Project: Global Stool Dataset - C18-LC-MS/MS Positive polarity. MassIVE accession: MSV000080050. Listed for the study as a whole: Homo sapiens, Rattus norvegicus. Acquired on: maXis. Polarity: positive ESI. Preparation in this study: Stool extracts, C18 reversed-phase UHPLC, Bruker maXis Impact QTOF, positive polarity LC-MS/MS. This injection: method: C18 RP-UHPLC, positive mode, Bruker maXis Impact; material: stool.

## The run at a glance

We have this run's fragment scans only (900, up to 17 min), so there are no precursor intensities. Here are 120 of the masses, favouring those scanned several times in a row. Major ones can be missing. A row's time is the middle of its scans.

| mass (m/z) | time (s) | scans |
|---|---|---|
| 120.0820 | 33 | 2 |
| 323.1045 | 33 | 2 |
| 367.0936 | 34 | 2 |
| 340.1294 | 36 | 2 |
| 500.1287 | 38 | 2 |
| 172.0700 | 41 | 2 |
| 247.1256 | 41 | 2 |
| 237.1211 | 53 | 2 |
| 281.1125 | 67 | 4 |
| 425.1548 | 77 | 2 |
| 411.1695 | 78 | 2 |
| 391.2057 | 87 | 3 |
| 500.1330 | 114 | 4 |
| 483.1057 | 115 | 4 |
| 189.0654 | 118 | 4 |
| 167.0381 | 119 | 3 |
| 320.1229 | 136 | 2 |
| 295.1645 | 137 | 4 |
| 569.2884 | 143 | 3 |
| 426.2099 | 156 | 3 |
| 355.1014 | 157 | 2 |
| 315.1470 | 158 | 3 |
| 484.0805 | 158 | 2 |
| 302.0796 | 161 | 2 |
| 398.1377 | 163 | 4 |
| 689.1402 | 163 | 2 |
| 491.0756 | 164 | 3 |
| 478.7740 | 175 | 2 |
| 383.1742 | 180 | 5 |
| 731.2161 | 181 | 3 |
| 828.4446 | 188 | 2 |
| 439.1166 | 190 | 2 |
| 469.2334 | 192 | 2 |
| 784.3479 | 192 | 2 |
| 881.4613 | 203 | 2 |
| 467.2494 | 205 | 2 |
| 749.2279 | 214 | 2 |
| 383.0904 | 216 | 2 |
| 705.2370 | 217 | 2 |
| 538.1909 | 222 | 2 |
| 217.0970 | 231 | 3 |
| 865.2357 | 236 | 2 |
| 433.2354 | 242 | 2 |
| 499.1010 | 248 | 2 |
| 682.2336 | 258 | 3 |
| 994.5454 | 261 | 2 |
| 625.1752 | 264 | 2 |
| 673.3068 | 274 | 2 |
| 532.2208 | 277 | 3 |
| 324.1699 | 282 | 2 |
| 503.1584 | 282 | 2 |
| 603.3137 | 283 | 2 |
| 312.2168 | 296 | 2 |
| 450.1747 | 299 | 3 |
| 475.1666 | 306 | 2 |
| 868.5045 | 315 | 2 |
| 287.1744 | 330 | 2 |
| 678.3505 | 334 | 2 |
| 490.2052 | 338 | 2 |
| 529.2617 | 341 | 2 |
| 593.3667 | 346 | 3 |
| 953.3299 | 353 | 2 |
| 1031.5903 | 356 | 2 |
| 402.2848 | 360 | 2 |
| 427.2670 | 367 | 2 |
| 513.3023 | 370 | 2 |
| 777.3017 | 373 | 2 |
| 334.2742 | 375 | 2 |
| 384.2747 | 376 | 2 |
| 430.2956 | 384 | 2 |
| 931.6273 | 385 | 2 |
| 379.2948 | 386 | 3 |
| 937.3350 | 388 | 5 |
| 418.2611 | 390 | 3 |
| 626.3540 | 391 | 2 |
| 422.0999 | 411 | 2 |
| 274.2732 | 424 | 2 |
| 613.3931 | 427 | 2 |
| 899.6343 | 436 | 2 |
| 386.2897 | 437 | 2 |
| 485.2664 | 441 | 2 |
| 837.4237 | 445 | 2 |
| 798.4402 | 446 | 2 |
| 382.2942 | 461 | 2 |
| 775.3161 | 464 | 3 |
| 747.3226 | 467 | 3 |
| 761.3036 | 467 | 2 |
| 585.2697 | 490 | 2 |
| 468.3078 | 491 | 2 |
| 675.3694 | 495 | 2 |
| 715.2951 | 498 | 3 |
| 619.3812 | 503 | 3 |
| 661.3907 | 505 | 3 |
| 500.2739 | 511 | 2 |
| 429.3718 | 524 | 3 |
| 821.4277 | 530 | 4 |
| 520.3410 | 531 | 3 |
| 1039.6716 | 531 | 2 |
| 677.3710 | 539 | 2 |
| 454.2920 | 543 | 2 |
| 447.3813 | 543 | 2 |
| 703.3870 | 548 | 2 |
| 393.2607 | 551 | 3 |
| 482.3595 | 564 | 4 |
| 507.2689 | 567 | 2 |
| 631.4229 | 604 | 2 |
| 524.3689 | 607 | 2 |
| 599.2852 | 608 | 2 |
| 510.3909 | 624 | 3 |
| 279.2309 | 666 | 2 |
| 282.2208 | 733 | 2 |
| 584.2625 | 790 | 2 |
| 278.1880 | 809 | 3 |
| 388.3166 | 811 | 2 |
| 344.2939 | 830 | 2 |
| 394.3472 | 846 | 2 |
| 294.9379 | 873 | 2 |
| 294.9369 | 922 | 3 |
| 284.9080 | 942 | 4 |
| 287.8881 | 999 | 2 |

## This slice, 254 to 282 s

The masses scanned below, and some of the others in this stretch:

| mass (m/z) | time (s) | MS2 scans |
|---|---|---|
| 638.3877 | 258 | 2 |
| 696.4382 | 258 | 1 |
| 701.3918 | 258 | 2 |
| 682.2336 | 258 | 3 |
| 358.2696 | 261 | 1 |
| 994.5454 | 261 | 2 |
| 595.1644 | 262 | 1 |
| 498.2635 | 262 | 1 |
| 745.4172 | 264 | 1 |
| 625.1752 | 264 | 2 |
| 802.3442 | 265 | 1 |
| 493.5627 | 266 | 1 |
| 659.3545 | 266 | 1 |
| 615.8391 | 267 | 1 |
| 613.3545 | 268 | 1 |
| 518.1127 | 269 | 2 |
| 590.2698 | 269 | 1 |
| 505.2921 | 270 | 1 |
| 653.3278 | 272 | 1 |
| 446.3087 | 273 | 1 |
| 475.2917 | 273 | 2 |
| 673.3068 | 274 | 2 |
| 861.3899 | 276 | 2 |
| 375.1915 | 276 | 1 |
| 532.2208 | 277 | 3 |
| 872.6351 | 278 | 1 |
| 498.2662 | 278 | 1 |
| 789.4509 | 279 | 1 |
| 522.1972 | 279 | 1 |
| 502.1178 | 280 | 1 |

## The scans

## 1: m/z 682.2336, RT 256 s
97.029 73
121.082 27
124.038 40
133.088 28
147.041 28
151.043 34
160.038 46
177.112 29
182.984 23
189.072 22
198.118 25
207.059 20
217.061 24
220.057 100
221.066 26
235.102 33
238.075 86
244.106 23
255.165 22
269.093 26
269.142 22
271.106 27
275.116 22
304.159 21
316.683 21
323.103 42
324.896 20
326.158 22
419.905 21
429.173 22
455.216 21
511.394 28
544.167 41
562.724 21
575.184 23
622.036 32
Best ion formula, uncertain: C31H40NO16+. A better scan would help confirm this.

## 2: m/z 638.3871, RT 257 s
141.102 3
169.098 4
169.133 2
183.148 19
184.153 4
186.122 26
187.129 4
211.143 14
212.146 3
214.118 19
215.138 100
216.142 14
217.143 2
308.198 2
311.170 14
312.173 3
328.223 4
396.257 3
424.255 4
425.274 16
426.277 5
C30H52N7O8+; most likely C30H51N7O8 as [M+H]+. No structure assigned. (p = 0.91).
Peak assignments:
  425.274 C21H37N4O5+
  215.138 C10H19N2O3+
  214.118 C9H16N3O3+
  211.143 C11H19N2O2+
  186.122 C8H16N3O2+
  183.148 C10H19N2O+

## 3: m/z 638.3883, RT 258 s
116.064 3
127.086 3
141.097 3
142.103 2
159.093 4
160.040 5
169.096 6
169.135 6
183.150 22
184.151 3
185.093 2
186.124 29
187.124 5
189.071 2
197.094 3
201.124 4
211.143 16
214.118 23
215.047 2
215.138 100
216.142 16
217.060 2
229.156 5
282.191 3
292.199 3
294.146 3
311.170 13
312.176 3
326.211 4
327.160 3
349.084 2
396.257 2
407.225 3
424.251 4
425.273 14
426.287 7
C30H52N7O8+; most likely C30H51N7O8 as [M+H]+. No structure assigned. (p = 0.89). Likely class: Polypeptides.
Peak assignments:
  425.273 C21H37N4O5+
  424.251 C15H34N7O7+
  326.211 C21H28NO2+
  215.138 C10H19N2O3+
  214.118 C9H16N3O3+
  211.143 C11H19N2O2+
  186.124 C8H16N3O2+
  169.096 C8H13N2O2+

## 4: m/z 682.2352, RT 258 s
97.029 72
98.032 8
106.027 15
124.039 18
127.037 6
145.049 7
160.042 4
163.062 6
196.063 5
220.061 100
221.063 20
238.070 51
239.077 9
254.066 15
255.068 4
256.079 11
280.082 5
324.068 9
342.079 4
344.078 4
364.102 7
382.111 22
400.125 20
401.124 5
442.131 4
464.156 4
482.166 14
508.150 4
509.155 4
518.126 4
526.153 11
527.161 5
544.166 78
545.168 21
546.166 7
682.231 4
C31H40NO16+; most likely C31H39NO16 as [M+H]+. No structure assigned. (p = 0.81).
Peak assignments:
  682.231 C31H40NO16+ (precursor)
  544.166 C23H30NO14+ (C8H10O2 lost)
  527.161 C20H31O16+ (C11H9N lost)
  526.153 C23H28NO13+ (C8H12O3 lost)
  482.166 C22H28NO11+
  442.131 C19H24NO11+
  382.111 C17H20NO9+
  364.102 C17H18NO8+
  342.079 C14H16NO9+
  280.082 C13H14NO6+
  256.079 C11H14NO6+
  254.066 C11H12NO6+
  238.070 C11H12NO5+
  220.061 C11H10NO4+
  145.049 C6H9O4+
  124.039 C6H6NO2+
  97.029 C5H5O2+

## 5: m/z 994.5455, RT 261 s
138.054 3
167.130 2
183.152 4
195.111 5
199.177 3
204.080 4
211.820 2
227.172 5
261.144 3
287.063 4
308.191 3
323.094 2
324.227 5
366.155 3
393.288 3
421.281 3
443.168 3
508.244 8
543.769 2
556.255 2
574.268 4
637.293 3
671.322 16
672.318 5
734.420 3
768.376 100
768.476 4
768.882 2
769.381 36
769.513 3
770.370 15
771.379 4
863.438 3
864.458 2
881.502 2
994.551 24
Best ion formula, uncertain: C46H76N9O15+. (p = 0.66).
Peak assignments:
  994.551 C46H76N9O15+ (precursor)
  324.227 C17H30N3O3+
  227.172 C8H19N8+
  204.080 C15H10N+

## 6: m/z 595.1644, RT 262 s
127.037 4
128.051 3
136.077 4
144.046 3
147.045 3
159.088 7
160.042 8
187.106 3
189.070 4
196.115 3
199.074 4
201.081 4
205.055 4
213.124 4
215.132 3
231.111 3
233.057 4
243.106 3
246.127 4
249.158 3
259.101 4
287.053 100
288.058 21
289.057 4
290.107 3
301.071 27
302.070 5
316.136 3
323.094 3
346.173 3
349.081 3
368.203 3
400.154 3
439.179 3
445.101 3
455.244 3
Ion formula C27H31O15+; adduct and structure open. (p = 1.00).
Peak assignments:
  301.071 C16H13O6+
  287.053 C15H11O6+
  189.070 C15H9+

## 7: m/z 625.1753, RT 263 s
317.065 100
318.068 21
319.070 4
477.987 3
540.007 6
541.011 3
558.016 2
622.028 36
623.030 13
Ion formula C28H33O16+; adduct and structure open. (p = 1.00). Likely class: Flavonoids.
Peak assignments:
  317.065 C16H13O7+

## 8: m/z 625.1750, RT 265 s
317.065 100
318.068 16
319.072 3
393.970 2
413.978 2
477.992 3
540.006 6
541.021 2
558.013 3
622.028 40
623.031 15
Ion formula C28H33O16+; adduct and structure open. (p = 0.95). Likely class: Flavonoids. A better scan would help confirm this.
Peak assignments:
  317.065 C16H13O7+

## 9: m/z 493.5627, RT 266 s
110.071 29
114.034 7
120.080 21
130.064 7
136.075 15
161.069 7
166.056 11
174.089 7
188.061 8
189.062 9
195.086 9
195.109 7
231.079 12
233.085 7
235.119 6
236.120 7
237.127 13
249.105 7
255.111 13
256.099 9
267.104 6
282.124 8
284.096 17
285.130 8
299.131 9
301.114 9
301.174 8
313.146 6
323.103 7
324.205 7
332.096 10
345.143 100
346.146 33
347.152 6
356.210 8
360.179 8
Small ions: 130.064 C9H8N+, 120.080 C8H10N+, 110.071 C5H8N3+. Possible markers: 120.080 (phenylalanine immonium), 110.071 (histidine immonium).

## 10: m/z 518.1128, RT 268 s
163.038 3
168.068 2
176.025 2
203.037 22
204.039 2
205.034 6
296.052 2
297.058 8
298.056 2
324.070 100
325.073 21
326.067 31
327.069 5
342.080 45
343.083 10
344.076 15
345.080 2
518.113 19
Tentatively 1-hydroxymidazolam beta-glucuronide, O=C(O)C1OC(OCc2ncc3n2-c2ccc(Cl)cc2C(c2ccccc2F)=NC3)C(O)C(O)C1O or a related isomer (C24H21ClFN3O7, [M+H]+). (p = 0.67).
Peak assignments:
  518.113 C24H22ClFN3O7+ (precursor)
  344.076 C17H14NO7+ (C7H8ClFN2 lost)
  342.080 C18H14ClFN3O+ (C6H8O6 lost)
  297.058 C17H11ClFN2+
  205.034 C7H9O7+

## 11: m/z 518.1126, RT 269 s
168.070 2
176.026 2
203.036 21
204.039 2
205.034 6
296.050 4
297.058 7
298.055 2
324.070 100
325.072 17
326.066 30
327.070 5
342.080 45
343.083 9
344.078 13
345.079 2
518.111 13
Tentatively 1-hydroxymidazolam beta-glucuronide, O=C(O)C1OC(OCc2ncc3n2-c2ccc(Cl)cc2C(c2ccccc2F)=NC3)C(O)C(O)C1O or a related isomer (C24H21ClFN3O7, [M+H]+). (p = 0.67). Likely class: Benzodiazepines.
Peak assignments:
  518.111 C24H22ClFN3O7+ (precursor)
  342.080 C18H14ClFN3O+ (C6H8O6 lost)
  324.070 C18H12ClFN3+ (C6H10O7 lost)
  297.058 C17H11ClFN2+
  205.034 C7H9O7+
  203.036 C11H8ClN2+

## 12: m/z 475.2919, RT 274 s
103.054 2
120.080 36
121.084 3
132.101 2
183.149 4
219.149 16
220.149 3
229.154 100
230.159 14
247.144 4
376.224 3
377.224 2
Ion formula C25H39N4O5+; adduct and structure open. (p = 1.00).
Peak assignments:
  247.144 C14H19N2O2+
  229.154 C11H21N2O3+
  219.149 C13H19N2O+
  183.149 C10H19N2O+
  120.080 C8H10N+

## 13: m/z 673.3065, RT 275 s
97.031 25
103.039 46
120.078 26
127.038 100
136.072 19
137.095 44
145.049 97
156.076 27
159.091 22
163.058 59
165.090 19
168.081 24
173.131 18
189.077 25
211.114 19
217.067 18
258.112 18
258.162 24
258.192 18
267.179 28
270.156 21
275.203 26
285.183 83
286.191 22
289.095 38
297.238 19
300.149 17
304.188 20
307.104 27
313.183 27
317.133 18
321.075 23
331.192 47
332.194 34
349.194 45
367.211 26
Best ion formula, uncertain: C32H49O15+. (p = 0.83).
Peak assignments:
  367.211 C20H31O6+
  349.194 C27H25+
  321.075 C19H13O5+
  313.183 C13H29O8+
  300.149 C22H20O+•
  286.191 C19H26O2+•
  285.183 C19H25O2+
  267.179 C12H27O6+
  258.162 C17H22O2+•
  173.131 C13H17+
  165.090 C10H13O2+
  145.049 C6H9O4+
  137.095 C9H13O+
  127.038 C6H7O3+
  103.039 C4H7O3+
Structure candidates for C32H48O15 [M+H]+, most likely first:
  CC(CO)c1cc2c(c(O)c1OC1OC(CO)C(O)C(O)C1O)C1(C)CCCC(C)(C(=O)OC3OC(CO)C(O)C(O)C3O)C1CC2: 21%
  other: 79%

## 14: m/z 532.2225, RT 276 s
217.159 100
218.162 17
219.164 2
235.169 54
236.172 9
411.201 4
Best ion formula, uncertain: C24H38NO10S+. (p = 0.67).
Peak assignments:
  235.169 C15H23O2+
  217.159 C15H21O+

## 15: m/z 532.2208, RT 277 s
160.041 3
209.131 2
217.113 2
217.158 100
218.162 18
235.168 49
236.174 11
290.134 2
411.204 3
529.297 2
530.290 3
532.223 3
Best ion formula, uncertain: C24H38NO10S+. (p = 0.67).
Peak assignments:
  532.223 C24H38NO10S+ (precursor)
  235.168 C15H23O2+
  217.158 C15H21O+

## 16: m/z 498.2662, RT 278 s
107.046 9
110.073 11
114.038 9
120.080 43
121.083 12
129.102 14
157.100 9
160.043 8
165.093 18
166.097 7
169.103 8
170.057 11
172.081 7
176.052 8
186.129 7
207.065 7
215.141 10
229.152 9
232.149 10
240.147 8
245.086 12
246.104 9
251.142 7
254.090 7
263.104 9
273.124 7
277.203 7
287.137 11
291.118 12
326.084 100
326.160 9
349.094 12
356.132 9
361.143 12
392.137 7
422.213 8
Small ions: 157.100 C12H13+, 120.080 C8H10N+. Possible markers: 120.080 (phenylalanine immonium).

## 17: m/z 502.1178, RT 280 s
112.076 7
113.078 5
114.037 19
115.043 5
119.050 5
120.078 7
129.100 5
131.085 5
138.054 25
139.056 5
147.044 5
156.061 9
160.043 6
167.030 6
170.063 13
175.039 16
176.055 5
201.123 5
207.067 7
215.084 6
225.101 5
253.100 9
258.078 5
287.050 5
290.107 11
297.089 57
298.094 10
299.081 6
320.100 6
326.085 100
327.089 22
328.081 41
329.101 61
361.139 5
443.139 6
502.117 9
Mass differences fit C6H8O6 to 326.085. Small ions: 131.085 C10H11+, 112.076 C6H10NO+.

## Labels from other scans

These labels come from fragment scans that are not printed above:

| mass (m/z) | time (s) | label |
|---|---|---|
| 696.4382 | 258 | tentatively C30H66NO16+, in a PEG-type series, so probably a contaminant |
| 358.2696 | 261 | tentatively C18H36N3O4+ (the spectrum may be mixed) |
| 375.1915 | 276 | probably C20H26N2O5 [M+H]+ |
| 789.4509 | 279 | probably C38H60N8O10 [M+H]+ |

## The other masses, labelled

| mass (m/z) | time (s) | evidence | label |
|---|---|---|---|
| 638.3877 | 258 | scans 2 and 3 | probably C30H51N7O8 [M+H]+ |
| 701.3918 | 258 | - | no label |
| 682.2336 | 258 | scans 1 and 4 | probably C31H39NO16 [M+H]+ |
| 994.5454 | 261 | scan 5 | tentatively C46H76N9O15+ |
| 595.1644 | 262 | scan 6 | C27H31O15+ |
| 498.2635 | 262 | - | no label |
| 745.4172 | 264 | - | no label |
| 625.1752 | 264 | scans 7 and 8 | C28H33O16+ |
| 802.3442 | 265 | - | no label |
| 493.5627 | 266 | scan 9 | no label |
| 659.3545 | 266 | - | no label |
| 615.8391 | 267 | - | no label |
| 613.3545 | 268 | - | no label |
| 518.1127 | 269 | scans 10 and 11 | tentatively 1-hydroxymidazolam beta-glucuronide or an isomer, C24H21ClFN3O7 [M+H]+ |
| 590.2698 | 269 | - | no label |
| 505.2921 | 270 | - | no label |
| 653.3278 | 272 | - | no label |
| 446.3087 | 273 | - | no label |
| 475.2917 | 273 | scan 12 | C25H39N4O5+ |
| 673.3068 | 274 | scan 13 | tentatively C32H49O15+ |
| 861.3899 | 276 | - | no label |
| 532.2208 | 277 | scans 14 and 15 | tentatively C24H38NO10S+ |
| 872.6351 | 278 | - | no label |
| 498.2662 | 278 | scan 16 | no label |
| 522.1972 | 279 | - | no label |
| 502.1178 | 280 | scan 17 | no label |